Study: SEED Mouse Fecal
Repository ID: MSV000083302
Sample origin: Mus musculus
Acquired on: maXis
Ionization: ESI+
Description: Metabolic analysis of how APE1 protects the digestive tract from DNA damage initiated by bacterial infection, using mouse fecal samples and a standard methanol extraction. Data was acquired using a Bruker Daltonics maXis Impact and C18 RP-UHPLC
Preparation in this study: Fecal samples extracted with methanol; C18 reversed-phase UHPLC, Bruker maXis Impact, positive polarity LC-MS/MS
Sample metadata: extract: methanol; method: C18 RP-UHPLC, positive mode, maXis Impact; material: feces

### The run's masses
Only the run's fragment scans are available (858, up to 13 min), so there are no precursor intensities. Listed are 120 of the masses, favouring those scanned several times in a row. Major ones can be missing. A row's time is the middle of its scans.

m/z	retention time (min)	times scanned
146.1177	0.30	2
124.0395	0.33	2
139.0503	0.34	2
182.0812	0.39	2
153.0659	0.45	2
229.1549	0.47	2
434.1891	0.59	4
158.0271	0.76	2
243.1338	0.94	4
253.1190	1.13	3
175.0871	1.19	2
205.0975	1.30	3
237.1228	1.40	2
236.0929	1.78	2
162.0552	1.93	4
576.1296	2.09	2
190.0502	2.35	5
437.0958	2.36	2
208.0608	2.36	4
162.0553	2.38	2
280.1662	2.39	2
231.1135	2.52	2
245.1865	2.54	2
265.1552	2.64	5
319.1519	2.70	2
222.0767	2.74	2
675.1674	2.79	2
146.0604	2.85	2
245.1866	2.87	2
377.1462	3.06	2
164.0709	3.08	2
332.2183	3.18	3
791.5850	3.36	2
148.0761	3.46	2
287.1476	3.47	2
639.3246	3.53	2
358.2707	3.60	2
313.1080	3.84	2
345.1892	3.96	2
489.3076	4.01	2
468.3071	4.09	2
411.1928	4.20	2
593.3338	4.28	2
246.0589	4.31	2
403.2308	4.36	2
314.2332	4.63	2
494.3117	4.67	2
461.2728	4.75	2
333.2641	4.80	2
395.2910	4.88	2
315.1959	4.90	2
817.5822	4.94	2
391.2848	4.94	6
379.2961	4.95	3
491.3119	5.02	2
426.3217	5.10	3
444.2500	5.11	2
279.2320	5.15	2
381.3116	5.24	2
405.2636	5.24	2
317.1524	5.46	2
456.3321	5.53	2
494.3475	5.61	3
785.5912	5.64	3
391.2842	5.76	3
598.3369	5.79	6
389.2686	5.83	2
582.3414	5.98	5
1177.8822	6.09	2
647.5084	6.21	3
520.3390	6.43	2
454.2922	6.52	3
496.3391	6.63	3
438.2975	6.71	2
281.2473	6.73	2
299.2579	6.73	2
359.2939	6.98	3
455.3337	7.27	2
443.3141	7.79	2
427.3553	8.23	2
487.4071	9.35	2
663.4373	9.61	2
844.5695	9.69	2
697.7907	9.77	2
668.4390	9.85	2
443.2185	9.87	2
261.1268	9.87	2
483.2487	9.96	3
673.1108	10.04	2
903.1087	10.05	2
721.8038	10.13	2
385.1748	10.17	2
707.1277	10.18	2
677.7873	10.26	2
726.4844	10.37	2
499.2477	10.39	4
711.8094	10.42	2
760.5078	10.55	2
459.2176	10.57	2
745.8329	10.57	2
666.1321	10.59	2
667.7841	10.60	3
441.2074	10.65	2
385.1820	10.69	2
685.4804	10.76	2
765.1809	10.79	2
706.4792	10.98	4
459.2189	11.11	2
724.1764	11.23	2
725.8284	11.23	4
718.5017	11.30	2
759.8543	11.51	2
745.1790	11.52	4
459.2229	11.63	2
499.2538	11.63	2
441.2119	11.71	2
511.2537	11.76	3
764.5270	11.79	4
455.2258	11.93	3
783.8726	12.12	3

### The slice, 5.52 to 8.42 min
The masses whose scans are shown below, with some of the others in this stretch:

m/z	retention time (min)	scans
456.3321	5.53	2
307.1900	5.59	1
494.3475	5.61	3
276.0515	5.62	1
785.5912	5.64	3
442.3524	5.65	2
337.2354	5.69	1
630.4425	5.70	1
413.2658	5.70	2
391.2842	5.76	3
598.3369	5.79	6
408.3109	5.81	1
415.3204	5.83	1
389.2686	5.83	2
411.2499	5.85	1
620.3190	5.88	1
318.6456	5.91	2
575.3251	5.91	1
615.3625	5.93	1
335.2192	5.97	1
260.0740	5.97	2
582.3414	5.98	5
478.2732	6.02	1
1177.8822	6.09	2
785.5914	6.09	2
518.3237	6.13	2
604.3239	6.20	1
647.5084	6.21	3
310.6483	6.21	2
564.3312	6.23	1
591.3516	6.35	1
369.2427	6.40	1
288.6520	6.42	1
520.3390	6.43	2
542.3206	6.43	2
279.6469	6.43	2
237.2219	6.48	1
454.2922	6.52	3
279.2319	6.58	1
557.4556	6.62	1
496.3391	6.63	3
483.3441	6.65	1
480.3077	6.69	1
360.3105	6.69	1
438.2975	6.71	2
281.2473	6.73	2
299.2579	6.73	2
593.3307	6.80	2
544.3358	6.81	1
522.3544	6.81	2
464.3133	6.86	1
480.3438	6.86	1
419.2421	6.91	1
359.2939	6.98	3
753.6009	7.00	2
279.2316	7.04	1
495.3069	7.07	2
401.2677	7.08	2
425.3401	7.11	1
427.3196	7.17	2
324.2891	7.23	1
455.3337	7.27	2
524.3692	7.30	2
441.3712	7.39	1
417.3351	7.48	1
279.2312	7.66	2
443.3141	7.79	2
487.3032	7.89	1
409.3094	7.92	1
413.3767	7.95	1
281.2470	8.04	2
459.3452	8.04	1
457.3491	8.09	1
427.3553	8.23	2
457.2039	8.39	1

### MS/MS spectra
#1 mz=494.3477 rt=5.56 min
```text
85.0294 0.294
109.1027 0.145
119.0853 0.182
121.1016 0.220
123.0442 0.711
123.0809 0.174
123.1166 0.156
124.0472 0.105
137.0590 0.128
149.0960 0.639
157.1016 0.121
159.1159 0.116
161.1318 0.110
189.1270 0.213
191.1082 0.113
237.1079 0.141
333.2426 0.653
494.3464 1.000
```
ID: Ion formula probably C28H48NO6+.
Annotated peaks: m/z 85.0294 C4H5O2+; m/z 119.0853 C9H11+; m/z 121.1016 C9H13+; m/z 123.0809 C8H11O+; m/z 123.1166 C9H15+; m/z 137.0590 C8H9O2+; m/z 149.0960 C10H13O+; m/z 157.1016 C12H13+; m/z 159.1159 C12H15+; m/z 161.1318 C12H17+; m/z 189.1270 C13H17O+; m/z 191.1082 C12H15O2+; m/z 333.2426 C21H33O3+; m/z 494.3464 precursor

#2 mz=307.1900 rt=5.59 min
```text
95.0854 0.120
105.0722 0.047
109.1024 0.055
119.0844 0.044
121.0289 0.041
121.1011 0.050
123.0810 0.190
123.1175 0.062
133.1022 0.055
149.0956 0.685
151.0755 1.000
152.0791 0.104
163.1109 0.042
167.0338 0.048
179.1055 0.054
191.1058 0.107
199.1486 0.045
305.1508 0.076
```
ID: [M+H]+ of C18H26O4; best candidate, uncertain: 5'-Carboxy-gamma-chromanol, Cc1c(O)cc2c(c1C)OC(C)(CCCC(C)C(=O)O)CC2.
Possible structures for C18H26O4 [M+H]+ (probability): 53% 5'-Carboxy-gamma-chromanol, Cc1c(O)cc2c(c1C)OC(C)(CCCC(C)C(=O)O)CC2; 47% none of these
Annotated peaks: m/z 95.0854 C7H11+; m/z 109.1024 C8H13+; m/z 121.0289 C7H5O2+; m/z 121.1011 C9H13+; m/z 123.0810 C8H11O+; m/z 123.1175 C9H15+; m/z 133.1022 C10H13+; m/z 149.0956 C10H13O+; m/z 151.0755 C9H11O2+; m/z 163.1109 C11H15O+; m/z 167.0338 C8H7O4+; m/z 179.1055 C11H15O2+; m/z 191.1058 C12H15O2+; m/z 199.1486 C15H19+

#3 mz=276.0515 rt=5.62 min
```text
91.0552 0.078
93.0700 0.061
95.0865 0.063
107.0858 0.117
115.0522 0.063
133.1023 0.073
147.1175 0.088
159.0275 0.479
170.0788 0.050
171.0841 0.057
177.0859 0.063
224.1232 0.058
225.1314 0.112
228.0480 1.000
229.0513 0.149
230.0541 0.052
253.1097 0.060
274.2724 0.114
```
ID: Ion formula probably C14H14NOS2+.
Annotated peaks: m/z 91.0552 C7H7+; m/z 93.0700 C7H9+; m/z 107.0858 C8H11+; m/z 159.0275 C10H7S+; m/z 228.0480 C13H10NOS+ (CH4S lost)

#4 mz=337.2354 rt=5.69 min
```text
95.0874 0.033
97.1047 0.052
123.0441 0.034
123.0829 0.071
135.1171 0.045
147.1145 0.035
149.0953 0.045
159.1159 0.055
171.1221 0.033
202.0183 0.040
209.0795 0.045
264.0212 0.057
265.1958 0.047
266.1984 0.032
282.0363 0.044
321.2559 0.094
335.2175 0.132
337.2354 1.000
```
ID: Ion formula probably C20H33O4+. This scan alone may not settle the call.

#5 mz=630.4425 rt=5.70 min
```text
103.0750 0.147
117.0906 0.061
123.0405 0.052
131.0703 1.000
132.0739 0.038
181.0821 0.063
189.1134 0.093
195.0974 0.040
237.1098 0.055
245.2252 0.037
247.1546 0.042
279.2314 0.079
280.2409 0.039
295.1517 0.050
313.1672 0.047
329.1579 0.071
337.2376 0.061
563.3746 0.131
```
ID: Ion formula probably C30H64NO12+.
Annotated peaks: m/z 103.0750 C5H11O2+; m/z 117.0906 C6H13O2+; m/z 131.0703 C6H11O3+; m/z 189.1134 C9H17O4+; m/z 247.1546 C12H23O5+; m/z 279.2314 C18H31O2+; m/z 329.1579 C16H25O7+; m/z 337.2376 C20H33O4+

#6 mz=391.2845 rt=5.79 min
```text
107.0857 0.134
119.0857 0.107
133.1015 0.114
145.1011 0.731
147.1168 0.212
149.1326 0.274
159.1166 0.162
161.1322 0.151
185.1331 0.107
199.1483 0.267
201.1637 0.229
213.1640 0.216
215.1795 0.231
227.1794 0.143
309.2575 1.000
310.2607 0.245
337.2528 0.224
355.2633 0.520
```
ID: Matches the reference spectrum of 12-Ketolithocholic acid. Formula C24H38O4, ion [M+H]+, structure CC(CCC(=O)O)C1CCC2C3CCC4CC(O)CCC4(C)C3CC(=O)C12C.
Annotated peaks: m/z 107.0857 C8H11+; m/z 119.0857 C9H11+; m/z 133.1015 C10H13+; m/z 145.1011 C11H13+; m/z 147.1168 C11H15+; m/z 149.1326 C11H17+; m/z 159.1166 C12H15+; m/z 161.1322 C12H17+; m/z 185.1331 C14H17+; m/z 199.1483 C15H19+; m/z 201.1637 C15H21+; m/z 213.1640 C16H21+; m/z 215.1795 C16H23+; m/z 227.1794 C17H23+; m/z 309.2575 C23H33+; m/z 337.2528 C24H33O+ (3 H2O lost); m/z 355.2633 C24H35O2+ (2 H2O lost)

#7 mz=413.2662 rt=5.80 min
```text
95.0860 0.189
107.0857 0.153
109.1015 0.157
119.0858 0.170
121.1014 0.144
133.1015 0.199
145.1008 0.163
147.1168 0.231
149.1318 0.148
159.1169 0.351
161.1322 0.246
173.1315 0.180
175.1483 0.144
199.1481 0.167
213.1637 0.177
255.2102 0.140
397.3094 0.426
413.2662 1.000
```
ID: Elutes with scan 6, and together they fit one molecule, C24H38O4, as [M+H]+ there and [M+Na]+ here. So this ion is probably C24H38NaO4+.
Annotated peaks: m/z 95.0860 C7H11+; m/z 107.0857 C8H11+; m/z 109.1015 C8H13+; m/z 119.0858 C9H11+; m/z 121.1014 C9H13+; m/z 133.1015 C10H13+; m/z 145.1008 C11H13+; m/z 147.1168 C11H15+; m/z 149.1318 C11H17+; m/z 159.1169 C12H15+; m/z 161.1322 C12H17+; m/z 173.1315 C13H17+; m/z 175.1483 C13H19+; m/z 199.1481 C15H19+; m/z 213.1637 C16H21+; m/z 413.2662 precursor

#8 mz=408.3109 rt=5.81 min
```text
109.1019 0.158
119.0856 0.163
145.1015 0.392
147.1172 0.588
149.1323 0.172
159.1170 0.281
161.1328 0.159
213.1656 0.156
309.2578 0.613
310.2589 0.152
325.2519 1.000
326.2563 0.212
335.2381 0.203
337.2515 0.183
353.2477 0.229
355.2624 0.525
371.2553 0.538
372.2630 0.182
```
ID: Comes out with scan 6, and the two masses fit one molecule, C24H38O4, as [M+H]+ there and [M+NH4]+ here. Likely 12-Ketolithocholic acid, CC(CCC(=O)O)C1CCC2C3CCC4CC(O)CCC4(C)C3CC(=O)C12C or a close isomer (C24H38O4, [M+NH4]+).
Possible structures for C24H38O4 [M+NH4]+ (probability): 39% 12-Ketolithocholic acid, CC(CCC(=O)O)C1CCC2C3CCC4CC(O)CCC4(C)C3CC(=O)C12C; 8% 7alpha-hydroxy-3-oxo-5beta-cholan-24-oate, CC(CCC(=O)O)C1CCC2C3C(O)CC4CC(=O)CCC4(C)C3CCC12C; 5% 7beta-Hydroxy-12-oxo-5beta-cholan-24-oic Acid, CC(CCC(=O)O)C1CCC2C3C(O)CC4CCCCC4(C)C3CC(=O)C12C; 3% CC(CCC(=O)O)C1CCC2C3CC(=O)C4CC(O)CCC4(C)C3CCC12C; 45% none of these
Annotated peaks: m/z 109.1019 C8H13+; m/z 119.0856 C9H11+; m/z 145.1015 C11H13+; m/z 147.1172 C11H15+; m/z 149.1323 C11H17+; m/z 159.1170 C12H15+; m/z 161.1328 C12H17+; m/z 309.2578 C23H33+; m/z 325.2519 C23H33O+; m/z 337.2515 C24H33O+; m/z 355.2624 C24H35O2+ (2 H2O + NH3 lost)

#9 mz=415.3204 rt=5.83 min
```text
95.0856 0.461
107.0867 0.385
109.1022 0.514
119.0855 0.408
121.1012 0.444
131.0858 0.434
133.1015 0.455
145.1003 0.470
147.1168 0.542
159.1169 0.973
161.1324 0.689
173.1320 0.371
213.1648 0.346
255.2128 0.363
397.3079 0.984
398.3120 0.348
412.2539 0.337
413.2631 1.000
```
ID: Composition C27H43O3+; not identified further. Likely class: Steroids and steroid derivatives.
Annotated peaks: m/z 95.0856 C7H11+; m/z 107.0867 C8H11+; m/z 109.1022 C8H13+; m/z 119.0855 C9H11+; m/z 121.1012 C9H13+; m/z 131.0858 C10H11+; m/z 133.1015 C10H13+; m/z 145.1003 C11H13+; m/z 147.1168 C11H15+; m/z 159.1169 C12H15+; m/z 161.1324 C12H17+; m/z 173.1320 C13H17+; m/z 213.1648 C16H21+; m/z 255.2128 C19H27+; m/z 397.3079 C27H41O2+ (H2O lost)

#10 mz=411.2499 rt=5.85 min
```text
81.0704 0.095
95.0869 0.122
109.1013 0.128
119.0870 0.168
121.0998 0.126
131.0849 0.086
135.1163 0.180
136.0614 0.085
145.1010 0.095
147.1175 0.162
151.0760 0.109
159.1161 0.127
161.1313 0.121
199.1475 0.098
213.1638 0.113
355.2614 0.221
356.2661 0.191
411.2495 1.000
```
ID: Ion formula probably C24H36NaO4+. This scan alone may not settle the call.
Annotated peaks: m/z 81.0704 C6H9+; m/z 109.1013 C8H13+; m/z 131.0849 C10H11+; m/z 135.1163 C10H15+; m/z 145.1010 C11H13+; m/z 147.1175 C11H15+; m/z 151.0760 C9H11O2+; m/z 159.1161 C12H15+; m/z 199.1475 C15H19+; m/z 213.1638 C16H21+; m/z 411.2495 precursor

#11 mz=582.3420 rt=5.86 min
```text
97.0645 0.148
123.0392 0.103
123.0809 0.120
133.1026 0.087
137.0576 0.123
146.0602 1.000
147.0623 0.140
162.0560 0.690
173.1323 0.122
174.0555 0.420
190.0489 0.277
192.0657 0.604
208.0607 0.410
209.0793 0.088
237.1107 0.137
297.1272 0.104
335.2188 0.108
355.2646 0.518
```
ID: By mass alone: 173.1323 C13H17+. No confident formula. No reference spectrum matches.

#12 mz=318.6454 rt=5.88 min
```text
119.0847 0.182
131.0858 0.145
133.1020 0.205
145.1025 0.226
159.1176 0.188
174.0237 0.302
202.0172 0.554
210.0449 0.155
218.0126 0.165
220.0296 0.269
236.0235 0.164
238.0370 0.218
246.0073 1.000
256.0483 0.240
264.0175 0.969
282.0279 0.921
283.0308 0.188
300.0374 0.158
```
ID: No confident formula. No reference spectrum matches.

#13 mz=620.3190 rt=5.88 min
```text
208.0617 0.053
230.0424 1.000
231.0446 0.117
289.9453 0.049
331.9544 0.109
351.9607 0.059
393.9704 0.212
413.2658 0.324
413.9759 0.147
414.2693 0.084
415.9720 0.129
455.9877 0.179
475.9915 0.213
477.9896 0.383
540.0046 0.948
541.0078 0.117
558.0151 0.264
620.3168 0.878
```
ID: Ion formula probably C34H47NNaO8+. This ion alone may not settle the call. Some main peaks are unassigned, so the spectrum may be mixed.

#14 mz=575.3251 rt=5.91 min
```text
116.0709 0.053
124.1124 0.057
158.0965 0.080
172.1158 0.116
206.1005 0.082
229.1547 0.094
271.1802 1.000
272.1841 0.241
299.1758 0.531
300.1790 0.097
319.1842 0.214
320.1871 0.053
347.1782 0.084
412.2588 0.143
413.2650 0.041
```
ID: By mass alone: 158.0965 C11H12N+, 124.1124 C8H14N+, 116.0709 C5H10NO2+. No confident formula. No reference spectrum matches.

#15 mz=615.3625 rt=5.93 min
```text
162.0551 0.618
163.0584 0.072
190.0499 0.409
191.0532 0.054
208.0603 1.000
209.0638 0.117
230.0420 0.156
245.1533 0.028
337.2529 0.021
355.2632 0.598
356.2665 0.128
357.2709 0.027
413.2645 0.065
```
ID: Ion formula probably C34H51N2O8+.
Annotated peaks: m/z 162.0551 C9H8NO2+; m/z 190.0499 C10H8NO3+; m/z 208.0603 C10H10NO4+; m/z 230.0420 C9H10O7+•; m/z 355.2632 C24H35O2+; m/z 413.2645 C21H37N2O6+

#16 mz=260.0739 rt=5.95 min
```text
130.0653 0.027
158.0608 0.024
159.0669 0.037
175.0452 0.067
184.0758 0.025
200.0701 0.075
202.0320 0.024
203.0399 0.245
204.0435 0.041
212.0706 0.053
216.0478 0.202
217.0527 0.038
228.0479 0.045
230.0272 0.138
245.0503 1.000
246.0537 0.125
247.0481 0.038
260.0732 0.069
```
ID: Ion C14H14NO2S+, likely [M+H]+ of C14H13NO2S; structure open.
Annotated peaks: m/z 200.0701 C12H10NO2+ (C2H4S lost); m/z 203.0399 C11H9NOS+•; m/z 212.0706 C13H10NO2+ (CH4S lost); m/z 216.0478 C12H10NOS+ (C2H4O lost); m/z 228.0479 C13H10NOS+ (CH4O lost); m/z 230.0272 C12H8NO2S+ (C2H6 lost); m/z 245.0503 C13H11NO2S+•; m/z 260.0732 precursor

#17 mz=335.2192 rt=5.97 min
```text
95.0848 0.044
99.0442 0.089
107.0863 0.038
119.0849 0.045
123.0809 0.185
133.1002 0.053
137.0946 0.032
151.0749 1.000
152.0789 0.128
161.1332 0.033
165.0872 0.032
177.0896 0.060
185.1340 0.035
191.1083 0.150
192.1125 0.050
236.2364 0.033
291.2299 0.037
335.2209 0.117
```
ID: Ion formula probably C20H31O4+. This scan alone may not settle the call.
Annotated peaks: m/z 95.0848 C7H11+; m/z 99.0442 C5H7O2+; m/z 119.0849 C9H11+; m/z 123.0809 C8H11O+; m/z 133.1002 C10H13+; m/z 151.0749 C9H11O2+; m/z 335.2209 precursor

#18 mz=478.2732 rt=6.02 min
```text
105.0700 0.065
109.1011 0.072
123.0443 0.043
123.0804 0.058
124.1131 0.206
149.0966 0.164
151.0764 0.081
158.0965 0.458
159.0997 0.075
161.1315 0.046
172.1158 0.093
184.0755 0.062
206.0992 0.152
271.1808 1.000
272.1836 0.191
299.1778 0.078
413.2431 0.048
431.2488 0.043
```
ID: By mass alone: 158.0965 C11H12N+, 151.0764 C9H11O2+, 124.1131 C8H14N+, 109.1011 C8H13+, 105.0700 C8H9+. Candidate ion formulas, none certain: C25H40N3O4S+ 0.11. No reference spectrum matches.

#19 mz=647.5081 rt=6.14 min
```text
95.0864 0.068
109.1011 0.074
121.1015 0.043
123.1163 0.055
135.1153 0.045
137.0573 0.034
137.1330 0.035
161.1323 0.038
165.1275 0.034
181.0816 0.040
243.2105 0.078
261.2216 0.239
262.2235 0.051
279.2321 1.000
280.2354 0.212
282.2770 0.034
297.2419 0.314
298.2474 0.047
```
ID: Ion formula probably C36H71O9+.
Annotated peaks: m/z 95.0864 C7H11+; m/z 109.1011 C8H13+; m/z 121.1015 C9H13+; m/z 123.1163 C9H15+; m/z 243.2105 C18H27+; m/z 261.2216 C18H29O+; m/z 279.2321 C18H31O2+; m/z 297.2419 C18H33O3+

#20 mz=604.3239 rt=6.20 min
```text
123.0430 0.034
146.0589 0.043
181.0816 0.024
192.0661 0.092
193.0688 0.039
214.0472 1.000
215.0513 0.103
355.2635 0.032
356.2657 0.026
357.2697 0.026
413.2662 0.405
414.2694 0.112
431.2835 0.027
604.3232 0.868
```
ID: Ion formula probably C34H47NNaO7+.
Possible structures for C34H47NO7 [M+Na]+ (probability): 23% CC(CCC(=O)O)C1CCC2C3C(O)CC4CC(OC(=O)CC5C(=O)Nc6ccccc65)CCC4(C)C3CC(O)C12C (in silico); 77% none of these
Annotated peaks: m/z 146.0589 C7H9NNaO+; m/z 192.0661 C10H10NO3+; m/z 214.0472 C10H9NNaO3+; m/z 604.3232 precursor

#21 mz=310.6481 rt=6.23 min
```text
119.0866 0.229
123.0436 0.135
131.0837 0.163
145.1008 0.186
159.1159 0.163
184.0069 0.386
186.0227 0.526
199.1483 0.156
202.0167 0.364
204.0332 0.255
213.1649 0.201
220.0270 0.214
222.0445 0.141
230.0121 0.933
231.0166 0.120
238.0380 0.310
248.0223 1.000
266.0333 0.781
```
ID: No confident formula. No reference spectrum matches.

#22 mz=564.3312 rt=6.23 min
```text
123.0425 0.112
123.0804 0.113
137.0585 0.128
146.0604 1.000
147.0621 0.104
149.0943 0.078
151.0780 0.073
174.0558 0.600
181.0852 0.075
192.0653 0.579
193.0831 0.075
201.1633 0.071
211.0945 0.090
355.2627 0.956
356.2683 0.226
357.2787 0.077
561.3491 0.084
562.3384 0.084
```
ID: Ion C34H46NO6+, likely [M+H]+ of C34H45NO6; structure open.
Possible structures for C34H45NO6 [M+H]+ (probability): 19% CC(CCC(=O)O)C1CCC2C3C(=O)CC4CC(OC(=O)CC5C(=O)Nc6ccccc65)CCC4(C)C3CCC12C (in silico); 81% none of these
Annotated peaks: m/z 123.0804 C8H11O+; m/z 146.0604 C9H8NO+; m/z 174.0558 C10H8NO2+; m/z 181.0852 C10H13O3+; m/z 192.0653 C10H10NO3+; m/z 201.1633 C15H21+; m/z 355.2627 C24H35O2+; m/z 357.2787 C24H37O2+

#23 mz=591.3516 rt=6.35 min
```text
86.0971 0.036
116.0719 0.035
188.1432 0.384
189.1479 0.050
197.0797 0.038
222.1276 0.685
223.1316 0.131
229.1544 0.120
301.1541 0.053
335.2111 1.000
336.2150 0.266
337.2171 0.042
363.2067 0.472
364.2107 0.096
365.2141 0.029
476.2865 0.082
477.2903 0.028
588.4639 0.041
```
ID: Ion formula probably C34H47N4O5+.
Annotated peaks: m/z 188.1432 C13H18N+; m/z 222.1276 C16H16N+; m/z 229.1544 C11H21N2O3+; m/z 301.1541 C17H21N2O3+; m/z 335.2111 C22H27N2O+; m/z 363.2067 C23H27N2O2+

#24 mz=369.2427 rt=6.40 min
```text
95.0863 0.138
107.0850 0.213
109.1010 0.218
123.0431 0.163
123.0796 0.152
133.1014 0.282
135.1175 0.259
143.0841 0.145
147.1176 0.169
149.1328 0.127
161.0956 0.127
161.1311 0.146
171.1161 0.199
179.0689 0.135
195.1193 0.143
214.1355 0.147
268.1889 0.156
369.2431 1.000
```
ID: Ion formula probably C24H33O3+.
Annotated peaks: m/z 95.0863 C7H11+; m/z 107.0850 C8H11+; m/z 109.1010 C8H13+; m/z 123.0796 C8H11O+; m/z 133.1014 C10H13+; m/z 135.1175 C10H15+; m/z 147.1176 C11H15+; m/z 149.1328 C11H17+; m/z 161.0956 C11H13O+; m/z 171.1161 C13H15+; m/z 214.1355 C15H18O+•; m/z 369.2431 precursor

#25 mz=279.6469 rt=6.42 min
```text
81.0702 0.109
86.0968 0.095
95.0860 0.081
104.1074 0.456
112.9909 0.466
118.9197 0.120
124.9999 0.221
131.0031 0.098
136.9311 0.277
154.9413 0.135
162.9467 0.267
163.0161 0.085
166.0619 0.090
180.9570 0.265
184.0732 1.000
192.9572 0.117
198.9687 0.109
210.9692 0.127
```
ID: No confident formula. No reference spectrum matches.

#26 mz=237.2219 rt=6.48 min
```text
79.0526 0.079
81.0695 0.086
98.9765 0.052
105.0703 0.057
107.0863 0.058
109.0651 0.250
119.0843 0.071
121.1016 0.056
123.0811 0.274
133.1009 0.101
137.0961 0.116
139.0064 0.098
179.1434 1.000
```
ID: Ion C16H29O+, likely [M+H]+ of C16H28O; structure open.
Possible structures for C16H28O [M+H]+ (probability): 8% 3-methoxy-3,7,11-trimethyldodeca-1,6,10-triene, C=CC(C)(CCC=C(C)CCC=C(C)C)OC; 5% Cedramber, COC1(C)CCC23CC1C(C)(C)C2CCC3C; 4% 3,7,11-trimethyltrideca-1,6,10-trien-3-ol, C=CC(C)(O)CCC=C(C)CCC=C(C)CC; 83% none of these
Annotated peaks: m/z 81.0695 C6H9+; m/z 105.0703 C8H9+; m/z 107.0863 C8H11+; m/z 109.0651 C7H9O+; m/z 121.1016 C9H13+; m/z 123.0811 C8H11O+; m/z 137.0961 C9H13O+; m/z 179.1434 C12H19O+ (C4H10 lost)

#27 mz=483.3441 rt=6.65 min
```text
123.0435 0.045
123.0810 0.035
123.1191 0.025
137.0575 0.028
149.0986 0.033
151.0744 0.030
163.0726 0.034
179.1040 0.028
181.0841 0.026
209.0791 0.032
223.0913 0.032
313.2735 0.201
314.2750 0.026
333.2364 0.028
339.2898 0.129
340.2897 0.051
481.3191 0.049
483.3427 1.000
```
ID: Ion formula probably C29H48NaO4+.
Possible structures for C29H48O4 [M+Na]+ (probability): 47% Lexacalcitol, C=C1C(=CC=C2CCCC3(C)C2CCC3C(C)OCCCC(O)(CC)CC)CC(O)CC1O; 53% none of these
Annotated peaks: m/z 123.0810 C8H11O+; m/z 137.0575 C6H10NaO2+; m/z 151.0744 C9H11O2+; m/z 163.0726 C8H12NaO2+; m/z 179.1040 C9H16NaO2+; m/z 181.0841 C8H14NaO3+; m/z 209.0791 C9H14NaO4+; m/z 313.2735 C19H37O3+; m/z 483.3427 precursor

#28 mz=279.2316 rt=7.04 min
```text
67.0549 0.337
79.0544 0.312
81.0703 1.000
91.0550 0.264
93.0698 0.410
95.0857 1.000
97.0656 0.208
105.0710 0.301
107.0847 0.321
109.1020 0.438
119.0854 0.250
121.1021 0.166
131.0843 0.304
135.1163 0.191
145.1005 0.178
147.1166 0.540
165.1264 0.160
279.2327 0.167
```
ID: Probably FA 18:3, C18H30O2, as [M+H]+.
Annotated peaks: m/z 67.0549 C5H7+; m/z 79.0544 C6H7+; m/z 81.0703 C6H9+; m/z 91.0550 C7H7+; m/z 93.0698 C7H9+; m/z 95.0857 C7H11+; m/z 97.0656 C6H9O+; m/z 105.0710 C8H9+; m/z 107.0847 C8H11+; m/z 109.1020 C8H13+; m/z 119.0854 C9H11+; m/z 121.1021 C9H13+; m/z 135.1163 C10H15+; m/z 145.1005 C11H13+; m/z 147.1166 C11H15+; m/z 165.1264 C11H17O+; m/z 279.2327 precursor

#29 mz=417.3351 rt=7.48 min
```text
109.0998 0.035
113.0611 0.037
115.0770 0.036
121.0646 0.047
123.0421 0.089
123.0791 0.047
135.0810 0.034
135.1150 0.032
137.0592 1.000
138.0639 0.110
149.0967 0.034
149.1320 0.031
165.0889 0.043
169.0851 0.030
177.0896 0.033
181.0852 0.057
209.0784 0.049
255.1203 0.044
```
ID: Composition C27H45O3+; not identified further. This scan alone may not settle the call.
Possible structures for C27H44O3 [M+H]+ (probability): 10% Secalciferol, C=C1CCC(O)CC1=CC=C1CCCC2(C)C1CCC2C(C)CCC(O)C(C)(C)O; 90% none of these
Annotated peaks: m/z 121.0646 C8H9O+; m/z 137.0592 C8H9O2+; m/z 181.0852 C10H13O3+

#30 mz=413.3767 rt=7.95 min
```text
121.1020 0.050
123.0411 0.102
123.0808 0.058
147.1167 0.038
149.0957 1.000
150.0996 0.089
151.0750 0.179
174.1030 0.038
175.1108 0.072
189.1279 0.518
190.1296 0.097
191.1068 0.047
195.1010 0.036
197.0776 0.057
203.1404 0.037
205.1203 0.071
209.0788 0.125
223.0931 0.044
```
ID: Ion formula probably C29H49O+.
Annotated peaks: m/z 121.1020 C9H13+; m/z 123.0808 C8H11O+; m/z 149.0957 C10H13O+; m/z 175.1108 C12H15O+; m/z 189.1279 C13H17O+

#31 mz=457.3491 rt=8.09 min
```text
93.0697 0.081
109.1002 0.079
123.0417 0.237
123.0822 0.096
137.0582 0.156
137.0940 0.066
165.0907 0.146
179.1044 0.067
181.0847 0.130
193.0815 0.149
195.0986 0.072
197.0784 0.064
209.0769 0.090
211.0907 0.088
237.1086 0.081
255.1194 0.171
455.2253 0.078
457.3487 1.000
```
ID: By mass alone: 93.0697 C7H9+. No confident formula. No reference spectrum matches.

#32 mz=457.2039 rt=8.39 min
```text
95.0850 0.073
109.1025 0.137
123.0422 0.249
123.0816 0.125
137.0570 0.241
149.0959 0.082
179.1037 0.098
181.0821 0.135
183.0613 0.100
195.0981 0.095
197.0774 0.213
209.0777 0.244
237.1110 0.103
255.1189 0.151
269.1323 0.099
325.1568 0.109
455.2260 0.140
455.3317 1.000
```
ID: By mass alone: 123.0816 C8H11O+, 95.0850 C7H11+. No confident formula. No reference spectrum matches.

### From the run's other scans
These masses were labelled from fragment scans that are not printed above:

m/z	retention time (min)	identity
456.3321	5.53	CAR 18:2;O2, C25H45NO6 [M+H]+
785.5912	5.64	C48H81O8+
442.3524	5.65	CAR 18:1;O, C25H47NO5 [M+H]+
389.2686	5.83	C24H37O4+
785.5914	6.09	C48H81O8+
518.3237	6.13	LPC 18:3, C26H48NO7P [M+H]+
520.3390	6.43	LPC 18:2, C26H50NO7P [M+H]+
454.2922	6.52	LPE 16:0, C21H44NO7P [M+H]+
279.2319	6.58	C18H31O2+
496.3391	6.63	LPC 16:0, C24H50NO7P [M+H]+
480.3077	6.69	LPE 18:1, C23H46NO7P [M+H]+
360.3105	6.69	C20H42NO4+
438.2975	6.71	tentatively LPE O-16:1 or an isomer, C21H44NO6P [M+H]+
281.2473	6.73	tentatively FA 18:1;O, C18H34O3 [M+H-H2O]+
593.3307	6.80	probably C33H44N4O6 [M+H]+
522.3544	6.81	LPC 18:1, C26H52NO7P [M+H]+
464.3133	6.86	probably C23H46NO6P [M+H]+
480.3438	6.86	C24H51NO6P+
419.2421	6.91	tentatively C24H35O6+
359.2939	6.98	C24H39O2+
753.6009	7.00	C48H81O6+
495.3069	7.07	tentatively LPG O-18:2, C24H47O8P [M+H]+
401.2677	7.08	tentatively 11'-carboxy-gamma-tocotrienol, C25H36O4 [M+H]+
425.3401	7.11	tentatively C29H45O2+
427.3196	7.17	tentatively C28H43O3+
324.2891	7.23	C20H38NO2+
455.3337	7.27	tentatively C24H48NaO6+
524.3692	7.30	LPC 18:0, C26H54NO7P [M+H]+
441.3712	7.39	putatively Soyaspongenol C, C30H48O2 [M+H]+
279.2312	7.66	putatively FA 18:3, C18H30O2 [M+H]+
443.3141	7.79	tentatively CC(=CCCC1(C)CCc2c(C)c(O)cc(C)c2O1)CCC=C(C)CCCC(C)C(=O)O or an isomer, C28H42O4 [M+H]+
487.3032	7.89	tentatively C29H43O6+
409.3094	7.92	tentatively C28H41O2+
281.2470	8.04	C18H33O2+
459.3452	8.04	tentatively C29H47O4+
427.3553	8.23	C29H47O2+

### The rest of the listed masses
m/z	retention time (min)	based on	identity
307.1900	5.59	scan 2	tentatively 5'-Carboxy-gamma-chromanol, C18H26O4 [M+H]+
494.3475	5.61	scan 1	tentatively C28H48NO6+
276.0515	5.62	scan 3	tentatively C14H14NOS2+
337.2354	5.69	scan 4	tentatively C20H33O4+
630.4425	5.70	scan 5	tentatively C30H64NO12+
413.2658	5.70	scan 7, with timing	probably [M+Na]+ of the molecule that gives 391.2842 (putatively 12-Ketolithocholic acid)
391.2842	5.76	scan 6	putatively 12-Ketolithocholic acid, C24H38O4 [M+H]+
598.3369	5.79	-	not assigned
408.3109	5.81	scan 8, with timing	probably [M+NH4]+ of the molecule that gives 391.2842 (putatively 12-Ketolithocholic acid)
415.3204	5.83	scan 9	C27H43O3+
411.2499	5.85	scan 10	tentatively C24H36NaO4+
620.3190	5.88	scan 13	tentatively C34H47NNaO8+ (the spectrum may be mixed)
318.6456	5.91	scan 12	not assigned
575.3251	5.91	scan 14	not assigned
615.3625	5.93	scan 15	tentatively C34H51N2O8+
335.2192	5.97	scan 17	tentatively C20H31O4+
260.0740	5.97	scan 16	probably C14H13NO2S [M+H]+
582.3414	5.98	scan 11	not assigned
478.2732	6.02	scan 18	not assigned
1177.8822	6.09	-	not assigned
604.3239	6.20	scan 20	tentatively C34H47NNaO7+
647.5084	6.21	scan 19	tentatively C36H71O9+
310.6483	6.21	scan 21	not assigned
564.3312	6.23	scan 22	probably C34H45NO6 [M+H]+
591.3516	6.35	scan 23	tentatively C34H47N4O5+
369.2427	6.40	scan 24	tentatively C24H33O3+
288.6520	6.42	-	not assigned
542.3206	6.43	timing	probably [M+Na]+ of the molecule that gives 520.3390 (LPC 18:2)
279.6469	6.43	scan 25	not assigned
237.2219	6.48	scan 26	probably C16H28O [M+H]+
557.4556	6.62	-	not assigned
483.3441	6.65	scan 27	tentatively C29H48NaO4+
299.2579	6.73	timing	probably [M+H]+ of the molecule that gives 281.2473 (tentatively FA 18:1;O)
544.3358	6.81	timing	probably [M+Na]+ of the molecule that gives 522.3544 (LPC 18:1)
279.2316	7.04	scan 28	likely FA 18:3, C18H30O2 [M+H]+
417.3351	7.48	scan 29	probably C27H45O3+
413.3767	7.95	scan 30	tentatively C29H49O+
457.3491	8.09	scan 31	not assigned
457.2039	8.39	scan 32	not assigned

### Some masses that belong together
- At 5.76 min, 3 masses probably come from one molecule, putatively 12-Ketolithocholic acid (C24H38O4): 391.2842 [M+H]+, 413.2658 [M+Na]+ and 408.3109 [M+NH4]+.
- At 6.43 min, 2 masses probably come from one molecule, LPC 18:2 (C26H50NO7P): 520.3390 [M+H]+ and 542.3206 [M+Na]+.
- At 6.73 min, 2 masses probably come from one molecule, tentatively FA 18:1;O (C18H34O3): 281.2473 [M+H-H2O]+ and 299.2579 [M+H]+.
- At 6.81 min, 2 masses probably come from one molecule, LPC 18:1 (C26H52NO7P): 522.3544 [M+H]+ and 544.3358 [M+Na]+.